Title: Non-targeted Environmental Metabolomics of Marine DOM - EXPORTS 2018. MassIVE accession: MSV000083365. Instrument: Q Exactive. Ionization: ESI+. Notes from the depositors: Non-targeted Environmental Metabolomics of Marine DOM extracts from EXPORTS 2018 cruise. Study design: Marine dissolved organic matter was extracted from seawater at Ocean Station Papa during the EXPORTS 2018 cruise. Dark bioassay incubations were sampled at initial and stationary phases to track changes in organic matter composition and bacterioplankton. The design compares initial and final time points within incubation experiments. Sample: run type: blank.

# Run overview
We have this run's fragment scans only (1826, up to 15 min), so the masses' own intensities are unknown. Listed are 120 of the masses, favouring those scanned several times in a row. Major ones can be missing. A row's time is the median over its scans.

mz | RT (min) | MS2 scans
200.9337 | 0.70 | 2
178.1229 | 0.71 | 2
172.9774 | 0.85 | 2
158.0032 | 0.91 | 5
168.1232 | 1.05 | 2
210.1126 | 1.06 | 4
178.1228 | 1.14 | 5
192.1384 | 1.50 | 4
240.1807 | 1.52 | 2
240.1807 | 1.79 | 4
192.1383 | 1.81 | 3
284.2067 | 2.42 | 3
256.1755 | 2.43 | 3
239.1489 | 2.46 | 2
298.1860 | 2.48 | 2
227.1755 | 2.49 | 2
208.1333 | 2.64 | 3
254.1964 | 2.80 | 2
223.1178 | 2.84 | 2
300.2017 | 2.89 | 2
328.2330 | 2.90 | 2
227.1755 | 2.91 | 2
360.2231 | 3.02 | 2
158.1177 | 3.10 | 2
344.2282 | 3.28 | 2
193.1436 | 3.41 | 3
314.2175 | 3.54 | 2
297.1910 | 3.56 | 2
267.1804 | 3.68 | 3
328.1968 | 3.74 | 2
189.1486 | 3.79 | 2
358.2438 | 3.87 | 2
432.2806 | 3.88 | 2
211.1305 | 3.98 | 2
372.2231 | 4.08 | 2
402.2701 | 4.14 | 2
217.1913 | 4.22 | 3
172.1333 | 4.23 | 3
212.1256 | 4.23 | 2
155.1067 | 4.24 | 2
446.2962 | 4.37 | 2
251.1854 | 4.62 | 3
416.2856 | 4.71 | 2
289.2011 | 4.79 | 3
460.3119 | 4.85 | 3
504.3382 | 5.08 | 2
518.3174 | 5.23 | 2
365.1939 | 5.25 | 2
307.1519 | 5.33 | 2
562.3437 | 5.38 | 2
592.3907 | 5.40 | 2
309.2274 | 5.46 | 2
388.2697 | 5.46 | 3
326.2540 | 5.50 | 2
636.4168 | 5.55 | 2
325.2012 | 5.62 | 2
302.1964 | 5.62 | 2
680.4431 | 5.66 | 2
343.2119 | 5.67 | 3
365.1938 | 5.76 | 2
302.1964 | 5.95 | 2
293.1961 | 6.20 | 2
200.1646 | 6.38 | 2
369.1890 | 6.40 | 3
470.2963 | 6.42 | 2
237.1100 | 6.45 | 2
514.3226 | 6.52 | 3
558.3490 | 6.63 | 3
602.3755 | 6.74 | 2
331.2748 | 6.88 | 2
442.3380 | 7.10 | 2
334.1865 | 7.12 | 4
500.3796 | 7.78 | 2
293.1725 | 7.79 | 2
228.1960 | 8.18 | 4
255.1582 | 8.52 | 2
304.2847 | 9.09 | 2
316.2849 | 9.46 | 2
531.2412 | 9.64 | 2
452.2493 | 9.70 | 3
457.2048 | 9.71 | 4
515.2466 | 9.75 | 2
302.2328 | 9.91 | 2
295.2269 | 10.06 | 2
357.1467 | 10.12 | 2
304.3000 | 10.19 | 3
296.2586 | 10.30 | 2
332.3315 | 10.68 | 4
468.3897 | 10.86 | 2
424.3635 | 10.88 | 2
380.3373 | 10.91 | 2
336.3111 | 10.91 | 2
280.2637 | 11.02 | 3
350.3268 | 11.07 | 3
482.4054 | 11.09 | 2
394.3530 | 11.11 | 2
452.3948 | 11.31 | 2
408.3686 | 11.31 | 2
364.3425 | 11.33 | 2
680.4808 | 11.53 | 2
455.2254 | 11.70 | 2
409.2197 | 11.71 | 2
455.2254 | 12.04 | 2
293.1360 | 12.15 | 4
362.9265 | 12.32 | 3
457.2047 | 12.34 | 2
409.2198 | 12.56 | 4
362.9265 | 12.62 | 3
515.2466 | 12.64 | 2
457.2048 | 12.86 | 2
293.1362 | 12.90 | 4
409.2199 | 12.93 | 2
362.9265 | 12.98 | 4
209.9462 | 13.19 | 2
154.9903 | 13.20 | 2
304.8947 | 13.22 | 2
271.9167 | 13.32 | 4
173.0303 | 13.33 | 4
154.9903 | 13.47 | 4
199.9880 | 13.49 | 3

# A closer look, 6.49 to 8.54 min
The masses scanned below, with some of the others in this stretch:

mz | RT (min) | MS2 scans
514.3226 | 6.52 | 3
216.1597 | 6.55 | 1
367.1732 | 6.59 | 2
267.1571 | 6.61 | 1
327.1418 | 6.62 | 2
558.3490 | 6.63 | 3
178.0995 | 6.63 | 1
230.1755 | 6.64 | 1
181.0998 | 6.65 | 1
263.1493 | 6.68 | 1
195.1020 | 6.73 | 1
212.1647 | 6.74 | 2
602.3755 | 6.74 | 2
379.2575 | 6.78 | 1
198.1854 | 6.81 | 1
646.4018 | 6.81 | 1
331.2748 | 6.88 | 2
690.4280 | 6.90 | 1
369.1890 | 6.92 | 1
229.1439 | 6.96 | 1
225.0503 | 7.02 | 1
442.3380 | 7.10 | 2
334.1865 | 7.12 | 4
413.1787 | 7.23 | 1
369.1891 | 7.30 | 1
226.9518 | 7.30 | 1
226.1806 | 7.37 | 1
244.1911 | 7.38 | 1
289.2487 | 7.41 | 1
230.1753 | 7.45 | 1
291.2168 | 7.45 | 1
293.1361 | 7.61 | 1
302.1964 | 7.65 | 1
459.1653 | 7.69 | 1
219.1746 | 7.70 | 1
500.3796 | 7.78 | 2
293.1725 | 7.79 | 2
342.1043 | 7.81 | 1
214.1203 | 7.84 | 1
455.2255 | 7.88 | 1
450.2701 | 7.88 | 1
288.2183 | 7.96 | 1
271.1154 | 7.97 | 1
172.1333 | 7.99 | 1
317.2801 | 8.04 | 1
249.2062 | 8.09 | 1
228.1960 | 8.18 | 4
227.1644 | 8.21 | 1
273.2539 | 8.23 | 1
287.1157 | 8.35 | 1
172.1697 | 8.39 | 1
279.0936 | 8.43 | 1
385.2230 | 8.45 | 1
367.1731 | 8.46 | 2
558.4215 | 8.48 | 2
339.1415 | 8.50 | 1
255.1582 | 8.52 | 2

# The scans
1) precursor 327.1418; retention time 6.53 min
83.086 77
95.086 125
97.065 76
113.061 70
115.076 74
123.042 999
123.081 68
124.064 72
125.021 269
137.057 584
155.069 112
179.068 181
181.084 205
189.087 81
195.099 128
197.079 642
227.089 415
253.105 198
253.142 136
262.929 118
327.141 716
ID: Likely formula C14H24O7 ([M+Na]+, ion C14H24NaO7+). (p = 0.83).
Peaks: 83.086 C6H11+ | 95.086 C7H11+ | 97.065 C6H9O+ | 113.061 C6H9O2+ | 115.076 C6H11O2+ | 123.042 C5H8NaO2+ | 125.021 C4H6NaO3+ | 137.057 C6H10NaO2+ | 155.069 C8H11O3+ | 179.068 C8H12NaO3+ | 181.084 C8H14NaO3+ | 195.099 C9H16NaO3+ | 197.079 C8H14NaO4+ | 227.089 C9H16NaO5+ | 253.105 C11H18NaO5+ (loss of C3H6O2) | 253.142 C12H22NaO4+ (loss of C2H2O3) | 327.141 C14H24NaO7+ precursor

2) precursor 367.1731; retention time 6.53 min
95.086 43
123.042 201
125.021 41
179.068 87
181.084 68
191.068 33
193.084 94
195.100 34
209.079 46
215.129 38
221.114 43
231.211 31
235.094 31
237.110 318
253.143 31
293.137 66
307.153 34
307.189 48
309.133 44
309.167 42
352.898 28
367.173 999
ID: Ion formula probably C17H28NaO7+. (p = 0.72).
Peaks: 95.086 C7H11+ | 123.042 C5H8NaO2+ | 125.021 C4H6NaO3+ | 179.068 C8H12NaO3+ | 181.084 C8H14NaO3+ | 191.068 C9H12NaO3+ | 193.084 C9H14NaO3+ | 195.100 C9H16NaO3+ | 209.079 C9H14NaO4+ | 221.114 C11H18NaO3+ | 235.094 C11H16NaO4+ | 237.110 C11H18NaO4+ | 293.137 C14H22NaO5+ (loss of C3H6O2) | 307.153 C17H23O5+ | 309.167 C15H26NaO5+ (loss of C2H2O2) | 367.173 C17H28NaO7+ precursor

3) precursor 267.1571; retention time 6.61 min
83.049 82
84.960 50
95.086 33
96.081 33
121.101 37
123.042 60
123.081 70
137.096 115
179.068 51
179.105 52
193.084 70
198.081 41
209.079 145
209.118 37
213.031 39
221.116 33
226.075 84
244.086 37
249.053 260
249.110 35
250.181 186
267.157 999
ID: Ion formula probably C13H24NaO4+. The call may need more than this one scan. (p = 0.71).
Peaks: 83.049 C5H7O+ | 95.086 C7H11+ | 121.101 C9H13+ | 123.042 C5H8NaO2+ | 137.096 C9H13O+ | 179.068 C8H12NaO3+ (loss of C5H12O) | 179.105 C9H16NaO2+ (loss of C4H8O2) | 193.084 C9H14NaO3+ (loss of C4H10O) | 209.079 C9H14NaO4+ (loss of C4H10) | 221.116 C11H18NaO3+ (loss of C2H6O) | 267.157 C13H24NaO4+ precursor

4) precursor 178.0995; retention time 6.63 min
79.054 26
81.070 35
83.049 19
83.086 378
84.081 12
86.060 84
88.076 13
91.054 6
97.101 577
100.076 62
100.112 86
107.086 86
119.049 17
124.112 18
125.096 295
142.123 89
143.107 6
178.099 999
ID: [M+H]+ of C8H16ClNO; best candidate, uncertain: 8-chlorooctanamide, NC(=O)CCCCCCCCl. (p = 0.64). Class: Fatty Acyls.
Chance of each structure for C8H16ClNO [M+H]+: 8-chlorooctanamide, NC(=O)CCCCCCCCl, p=0.64 | something else, p=0.36
Peaks: 79.054 C6H7+ | 81.070 C6H9+ | 83.086 C6H11+ (loss of C2H6ClNO) | 86.060 C4H8NO+ (loss of C4H9Cl) | 97.101 C7H13+ (loss of CH4ClNO) | 100.076 C5H10NO+ (loss of C3H7Cl) | 100.112 C6H14N+ (loss of C2H3ClO) | 142.123 C8H16NO+ (loss of HCl) | 178.099 C8H17ClNO+ precursor

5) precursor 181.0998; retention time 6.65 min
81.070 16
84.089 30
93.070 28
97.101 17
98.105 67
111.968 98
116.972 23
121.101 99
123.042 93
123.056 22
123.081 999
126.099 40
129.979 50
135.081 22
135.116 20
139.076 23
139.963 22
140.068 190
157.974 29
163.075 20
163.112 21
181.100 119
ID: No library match. No confident formula.

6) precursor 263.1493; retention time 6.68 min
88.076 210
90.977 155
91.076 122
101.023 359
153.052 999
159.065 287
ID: Ion formula probably C12H23O6+. The call may need more than this one scan.

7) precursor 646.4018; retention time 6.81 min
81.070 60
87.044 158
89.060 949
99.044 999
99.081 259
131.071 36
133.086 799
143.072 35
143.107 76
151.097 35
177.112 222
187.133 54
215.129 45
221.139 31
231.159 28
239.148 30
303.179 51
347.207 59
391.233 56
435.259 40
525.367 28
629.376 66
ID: Likely formula C29H56O14 ([M+NH4]+, ion C29H60NO14+). (p = 0.98). Class: Carboxylic acids and derivatives.
Chance of each structure for C29H56O14 [M+NH4]+: C#CCOCCOCCOCCOCCOCCOCCOCCOCCOCCOCCOCCOCCOCCO, p=0.21 | something else, p=0.79
Peaks: 81.070 C6H9+ | 87.044 C4H7O2+ | 89.060 C4H9O2+ | 99.044 C5H7O2+ | 99.081 C6H11O+ | 133.086 C6H13O3+ | 143.107 C8H15O2+ | 177.112 C8H17O4+ | 187.133 C10H19O3+ | 215.129 C11H19O4+ | 347.207 C17H31O7+ | 629.376 C29H57O14+ (loss of NH3)

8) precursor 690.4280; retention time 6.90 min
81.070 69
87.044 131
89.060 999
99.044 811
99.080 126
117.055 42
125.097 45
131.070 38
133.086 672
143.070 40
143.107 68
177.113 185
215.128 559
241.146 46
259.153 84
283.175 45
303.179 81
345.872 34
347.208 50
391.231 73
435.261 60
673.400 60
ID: Likely formula C31H60O15 ([M+NH4]+, ion C31H64NO15+). (p = 0.95).
Chance of each structure for C31H60O15 [M+NH4]+: C#CCOCCOCCOCCOCCOCCOCCOCCOCCOCCOCCOCCOCCOCCOCCO, p=0.18 | C=CC(=O)OCCOCCOCCOCCOCCOCCOCCOCCOCCOCCOCCOCCOCCOCC, p=0.06 | something else, p=0.76
Peaks: 81.070 C6H9+ | 87.044 C4H7O2+ | 89.060 C4H9O2+ | 99.044 C5H7O2+ | 99.080 C6H11O+ | 117.055 C5H9O3+ | 125.097 C8H13O+ | 133.086 C6H13O3+ | 143.070 C7H11O3+ | 143.107 C8H15O2+ | 177.113 C8H17O4+ | 215.128 C11H19O4+ | 259.153 C13H23O5+ | 283.175 C12H27O7+ | 347.208 C17H31O7+ | 673.400 C31H61O15+ (loss of NH3)

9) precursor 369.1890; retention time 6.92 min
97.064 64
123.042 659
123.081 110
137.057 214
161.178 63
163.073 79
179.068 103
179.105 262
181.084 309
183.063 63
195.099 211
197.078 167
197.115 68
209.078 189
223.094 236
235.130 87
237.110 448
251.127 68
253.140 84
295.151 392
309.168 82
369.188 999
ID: Likely formula C17H30O7 ([M+Na]+, ion C17H30NaO7+). (p = 0.81).
Peaks: 97.064 C6H9O+ | 123.042 C5H8NaO2+ | 137.057 C6H10NaO2+ | 163.073 C8H12NaO2+ | 179.068 C8H12NaO3+ | 179.105 C9H16NaO2+ | 181.084 C8H14NaO3+ | 183.063 C7H12NaO4+ | 195.099 C9H16NaO3+ | 197.078 C8H14NaO4+ | 197.115 C9H18NaO3+ | 209.078 C9H14NaO4+ | 223.094 C10H16NaO4+ | 235.130 C12H20NaO3+ | 237.110 C11H18NaO4+ | 251.127 C14H19O4+ | 295.151 C14H24NaO5+ (loss of C3H6O2) | 309.168 C15H26NaO5+ (loss of C2H4O2) | 369.188 C17H30NaO7+ precursor

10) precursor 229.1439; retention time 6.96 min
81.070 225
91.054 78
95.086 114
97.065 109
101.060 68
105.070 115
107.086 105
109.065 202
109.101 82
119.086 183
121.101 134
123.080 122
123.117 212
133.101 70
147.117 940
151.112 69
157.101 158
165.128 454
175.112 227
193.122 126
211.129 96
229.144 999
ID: Tentative: FA 12:2;O2 (C12H20O4, [M+H]+). Compound class: fatty acid.
Peaks: 81.070 C6H9+ | 91.054 C7H7+ | 95.086 C7H11+ | 97.065 C6H9O+ | 101.060 C5H9O2+ | 105.070 C8H9+ | 107.086 C8H11+ | 109.065 C7H9O+ | 109.101 C8H13+ | 119.086 C9H11+ | 121.101 C9H13+ | 123.117 C9H15+ | 133.101 C10H13+ | 147.117 C11H15+ | 157.101 C12H13+ | 165.128 C11H17O+ (loss of CH2O2 + H2O) | 175.112 C12H15O+ (loss of 3 H2O) | 193.122 C12H17O2+ (loss of 2 H2O) | 229.144 C12H21O4+ precursor

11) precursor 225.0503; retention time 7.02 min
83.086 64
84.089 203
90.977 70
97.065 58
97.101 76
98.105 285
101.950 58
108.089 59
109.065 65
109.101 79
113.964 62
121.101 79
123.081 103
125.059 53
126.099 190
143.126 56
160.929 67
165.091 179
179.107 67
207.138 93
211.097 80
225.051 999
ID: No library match. No confident formula. By mass alone: 125.059 C7H9O2+.

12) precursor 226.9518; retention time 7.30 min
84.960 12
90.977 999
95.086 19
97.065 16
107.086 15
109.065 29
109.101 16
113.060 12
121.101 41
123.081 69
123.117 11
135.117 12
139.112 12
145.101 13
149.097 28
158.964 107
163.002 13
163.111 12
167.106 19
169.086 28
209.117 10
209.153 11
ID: Reads as salt cluster ion. (p = 0.80)

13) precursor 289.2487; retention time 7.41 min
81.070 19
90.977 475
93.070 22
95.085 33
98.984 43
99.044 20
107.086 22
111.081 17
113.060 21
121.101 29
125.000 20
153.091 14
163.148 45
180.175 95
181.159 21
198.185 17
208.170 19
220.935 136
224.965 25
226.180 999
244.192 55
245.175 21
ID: Ion formula probably C15H33N2O3+. This ion alone may not settle the call. (p = 0.66).
Peaks: 163.148 C12H19+ | 180.175 C12H22N+ | 226.180 C13H24NO2+ | 244.192 C13H26NO3+ (loss of C2H7N)

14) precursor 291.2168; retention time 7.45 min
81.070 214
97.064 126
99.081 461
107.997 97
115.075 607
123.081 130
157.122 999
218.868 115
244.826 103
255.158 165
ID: Likely formula C15H30O5 ([M+H]+, ion C15H31O5+). (p = 0.88).
Peaks: 81.070 C6H9+ | 97.064 C6H9O+ | 99.081 C6H11O+ | 115.075 C6H11O2+ | 157.122 C9H17O2+

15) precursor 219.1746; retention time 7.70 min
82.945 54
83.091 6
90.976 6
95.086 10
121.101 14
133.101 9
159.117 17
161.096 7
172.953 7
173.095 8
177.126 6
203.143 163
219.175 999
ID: Likely formula C15H22O ([M+H]+, ion C15H23O+). (p = 0.72).
Chance of each structure for C15H22O [M+H]+: 3,5-Di-tert-butylbenzaldehyde, CC(C)(C)c1cc(C=O)cc(C(C)(C)C)c1, p=0.18 | something else, p=0.82
Peaks: 95.086 C7H11+ | 121.101 C9H13+ (loss of C6H10O) | 133.101 C10H13+ (loss of C5H10O) | 159.117 C12H15+ (loss of C3H8O) | 161.096 C11H13O+ (loss of C4H10) | 203.143 C14H19O+ (loss of CH4) | 219.175 C15H23O+ precursor

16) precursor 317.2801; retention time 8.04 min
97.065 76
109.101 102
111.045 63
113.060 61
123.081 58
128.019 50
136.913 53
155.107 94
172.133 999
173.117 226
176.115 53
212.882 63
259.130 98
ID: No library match. Candidate ion formulas, none certain: C17H37N2O3+ 0.85. If right, neutral C17H36N2O3, [M+H]+. Under C17H37N2O3+: assigned product ions: 173.117 C9H17O3+, 172.133 C9H18NO2+, 155.107 C9H15O2+, 113.060 C6H9O2+, 111.045 C6H7O2+, 109.101 C8H13+, 97.065 C6H9O+.

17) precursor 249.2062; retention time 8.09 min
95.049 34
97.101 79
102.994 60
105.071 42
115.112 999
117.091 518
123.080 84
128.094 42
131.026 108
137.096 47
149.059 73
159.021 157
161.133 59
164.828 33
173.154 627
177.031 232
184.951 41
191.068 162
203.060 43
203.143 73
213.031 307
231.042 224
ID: Likely formula C13H28O4 ([M+H]+, ion C13H29O4+). (p = 0.93). Class: Organooxygen compounds.
Peaks: 97.101 C7H13+ | 105.071 C8H9+ | 115.112 C7H15O+ | 117.091 C6H13O2+ | 161.133 C12H17+ | 173.154 C10H21O2+ (loss of C3H8O2)

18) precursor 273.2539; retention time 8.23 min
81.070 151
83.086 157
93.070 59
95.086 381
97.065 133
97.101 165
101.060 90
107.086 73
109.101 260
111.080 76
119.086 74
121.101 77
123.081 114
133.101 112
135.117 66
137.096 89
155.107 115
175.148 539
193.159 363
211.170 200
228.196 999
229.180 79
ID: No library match. Candidate ion formulas, none certain: C15H33N2O2+ 0.18. Neutral losses: C2H7N to 228.196. By mass alone: 109.101 C8H13+, 101.060 C5H9O2+, 97.101 C7H13+, 95.086 C7H11+, 83.086 C6H11+, 81.070 C6H9+.

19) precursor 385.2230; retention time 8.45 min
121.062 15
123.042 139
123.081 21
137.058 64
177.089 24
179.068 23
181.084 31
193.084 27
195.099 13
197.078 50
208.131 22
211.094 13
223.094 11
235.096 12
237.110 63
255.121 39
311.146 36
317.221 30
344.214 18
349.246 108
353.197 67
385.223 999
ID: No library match. No confident formula. Neutral losses: CH4O to 353.197, HCl to 349.246.

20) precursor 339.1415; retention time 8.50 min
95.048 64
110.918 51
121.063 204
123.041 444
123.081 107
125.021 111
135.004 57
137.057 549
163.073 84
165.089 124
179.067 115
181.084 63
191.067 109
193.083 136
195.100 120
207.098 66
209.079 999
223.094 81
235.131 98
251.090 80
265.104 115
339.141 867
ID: Likely formula C15H24O7 ([M+Na]+, ion C15H24NaO7+). (p = 0.88).
Peaks: 95.048 C6H7O+ | 121.063 C6H10NaO+ | 123.041 C5H8NaO2+ | 125.021 C4H6NaO3+ | 137.057 C6H10NaO2+ | 163.073 C8H12NaO2+ | 165.089 C8H14NaO2+ | 179.067 C8H12NaO3+ | 181.084 C8H14NaO3+ | 191.067 C9H12NaO3+ | 193.083 C9H14NaO3+ | 195.100 C9H16NaO3+ | 209.079 C9H14NaO4+ | 223.094 C10H16NaO4+ | 235.131 C12H20NaO3+ | 265.104 C12H18NaO5+ (loss of C3H6O2) | 339.141 C15H24NaO7+ precursor

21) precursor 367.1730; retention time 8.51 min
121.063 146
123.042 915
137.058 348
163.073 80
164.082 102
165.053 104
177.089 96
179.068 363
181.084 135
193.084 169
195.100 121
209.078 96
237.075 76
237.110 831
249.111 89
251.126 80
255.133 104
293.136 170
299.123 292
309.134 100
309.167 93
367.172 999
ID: Likely formula C17H28O7 ([M+Na]+, ion C17H28NaO7+). (p = 0.83).
Peaks: 121.063 C6H10NaO+ | 123.042 C5H8NaO2+ | 137.058 C6H10NaO2+ | 163.073 C8H12NaO2+ | 165.053 C7H10NaO3+ | 177.089 C9H14NaO2+ | 179.068 C8H12NaO3+ | 181.084 C8H14NaO3+ | 193.084 C9H14NaO3+ | 195.100 C9H16NaO3+ | 209.078 C9H14NaO4+ | 237.110 C11H18NaO4+ | 249.111 C12H18NaO4+ | 251.126 C12H20NaO4+ | 293.136 C14H22NaO5+ (loss of C3H6O2) | 309.167 C15H26NaO5+ (loss of C2H2O2) | 367.172 C17H28NaO7+ precursor

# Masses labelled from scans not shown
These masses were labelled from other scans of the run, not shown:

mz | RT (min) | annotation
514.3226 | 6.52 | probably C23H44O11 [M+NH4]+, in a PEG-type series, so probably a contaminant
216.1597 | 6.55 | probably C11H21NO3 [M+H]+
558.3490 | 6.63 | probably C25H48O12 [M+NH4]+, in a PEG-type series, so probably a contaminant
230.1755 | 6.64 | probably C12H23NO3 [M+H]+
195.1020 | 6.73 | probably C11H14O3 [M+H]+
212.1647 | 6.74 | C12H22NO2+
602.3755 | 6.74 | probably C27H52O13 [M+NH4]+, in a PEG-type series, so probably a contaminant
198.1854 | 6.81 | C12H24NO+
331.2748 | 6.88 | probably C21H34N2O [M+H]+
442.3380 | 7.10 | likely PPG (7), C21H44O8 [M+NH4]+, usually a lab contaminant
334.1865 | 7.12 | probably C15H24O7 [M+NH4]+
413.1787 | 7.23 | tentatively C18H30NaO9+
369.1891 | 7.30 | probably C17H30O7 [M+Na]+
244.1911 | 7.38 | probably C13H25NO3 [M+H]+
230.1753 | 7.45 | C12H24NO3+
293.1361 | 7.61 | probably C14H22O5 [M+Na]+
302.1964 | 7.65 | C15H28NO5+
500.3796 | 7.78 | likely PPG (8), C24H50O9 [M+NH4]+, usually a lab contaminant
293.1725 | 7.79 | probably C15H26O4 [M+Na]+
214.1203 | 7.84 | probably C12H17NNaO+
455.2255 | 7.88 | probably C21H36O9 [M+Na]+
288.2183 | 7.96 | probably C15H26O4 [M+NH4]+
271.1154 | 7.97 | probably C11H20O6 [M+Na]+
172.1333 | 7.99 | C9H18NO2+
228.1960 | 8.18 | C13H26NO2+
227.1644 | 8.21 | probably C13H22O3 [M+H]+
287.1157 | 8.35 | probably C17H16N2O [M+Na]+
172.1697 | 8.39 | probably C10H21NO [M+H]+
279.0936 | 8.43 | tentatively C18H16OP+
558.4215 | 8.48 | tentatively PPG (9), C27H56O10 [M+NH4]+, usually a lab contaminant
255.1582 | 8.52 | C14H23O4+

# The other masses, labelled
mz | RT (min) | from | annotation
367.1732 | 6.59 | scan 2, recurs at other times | tentatively C17H28NaO7+ (perhaps background, or a peak's tail)
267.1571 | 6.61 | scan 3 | tentatively C13H24NaO4+
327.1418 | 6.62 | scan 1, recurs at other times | probably C14H24O7 [M+Na]+ (perhaps background, or a peak's tail)
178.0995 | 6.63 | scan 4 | tentatively 8-chlorooctanamide, C8H16ClNO [M+H]+
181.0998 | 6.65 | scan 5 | no label
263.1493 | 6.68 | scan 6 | tentatively C12H23O6+
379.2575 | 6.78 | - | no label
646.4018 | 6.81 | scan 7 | probably C29H56O14 [M+NH4]+, in a PEG-type series, so probably a contaminant
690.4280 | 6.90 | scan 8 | probably C31H60O15 [M+NH4]+, in a PEG-type series, so probably a contaminant
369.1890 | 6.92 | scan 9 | probably C17H30O7 [M+Na]+
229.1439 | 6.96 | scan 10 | tentatively FA 12:2;O2 or an isomer, C12H20O4 [M+H]+
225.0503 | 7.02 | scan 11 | no label
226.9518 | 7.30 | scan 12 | probably a salt cluster ion
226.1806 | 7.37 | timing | probably [M+H-H2O]+ of the molecule that gives 244.1911 (C13H25NO3)
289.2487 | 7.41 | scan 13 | tentatively C15H33N2O3+
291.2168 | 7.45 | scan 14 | probably C15H30O5 [M+H]+
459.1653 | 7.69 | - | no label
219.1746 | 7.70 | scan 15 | probably C15H22O [M+H]+
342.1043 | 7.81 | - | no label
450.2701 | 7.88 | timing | probably [M+NH4]+ of the molecule that gives 455.2255 (C21H36O9)
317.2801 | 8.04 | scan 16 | no label
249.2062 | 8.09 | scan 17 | probably C13H28O4 [M+H]+
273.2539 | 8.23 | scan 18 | no label
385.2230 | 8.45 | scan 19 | no label
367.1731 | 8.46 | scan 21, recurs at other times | probably C17H28O7 [M+Na]+ (perhaps background, or a peak's tail)
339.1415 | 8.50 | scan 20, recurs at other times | probably C15H24O7 [M+Na]+ (perhaps background, or a peak's tail)

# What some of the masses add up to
- At 7.38 min, 2 masses probably come from one molecule, C13H25NO3: 244.1911 [M+H]+ and 226.1806 [M+H-H2O]+.
- At 7.88 min, 2 masses probably come from one molecule, C21H36O9: 455.2255 [M+Na]+ and 450.2701 [M+NH4]+.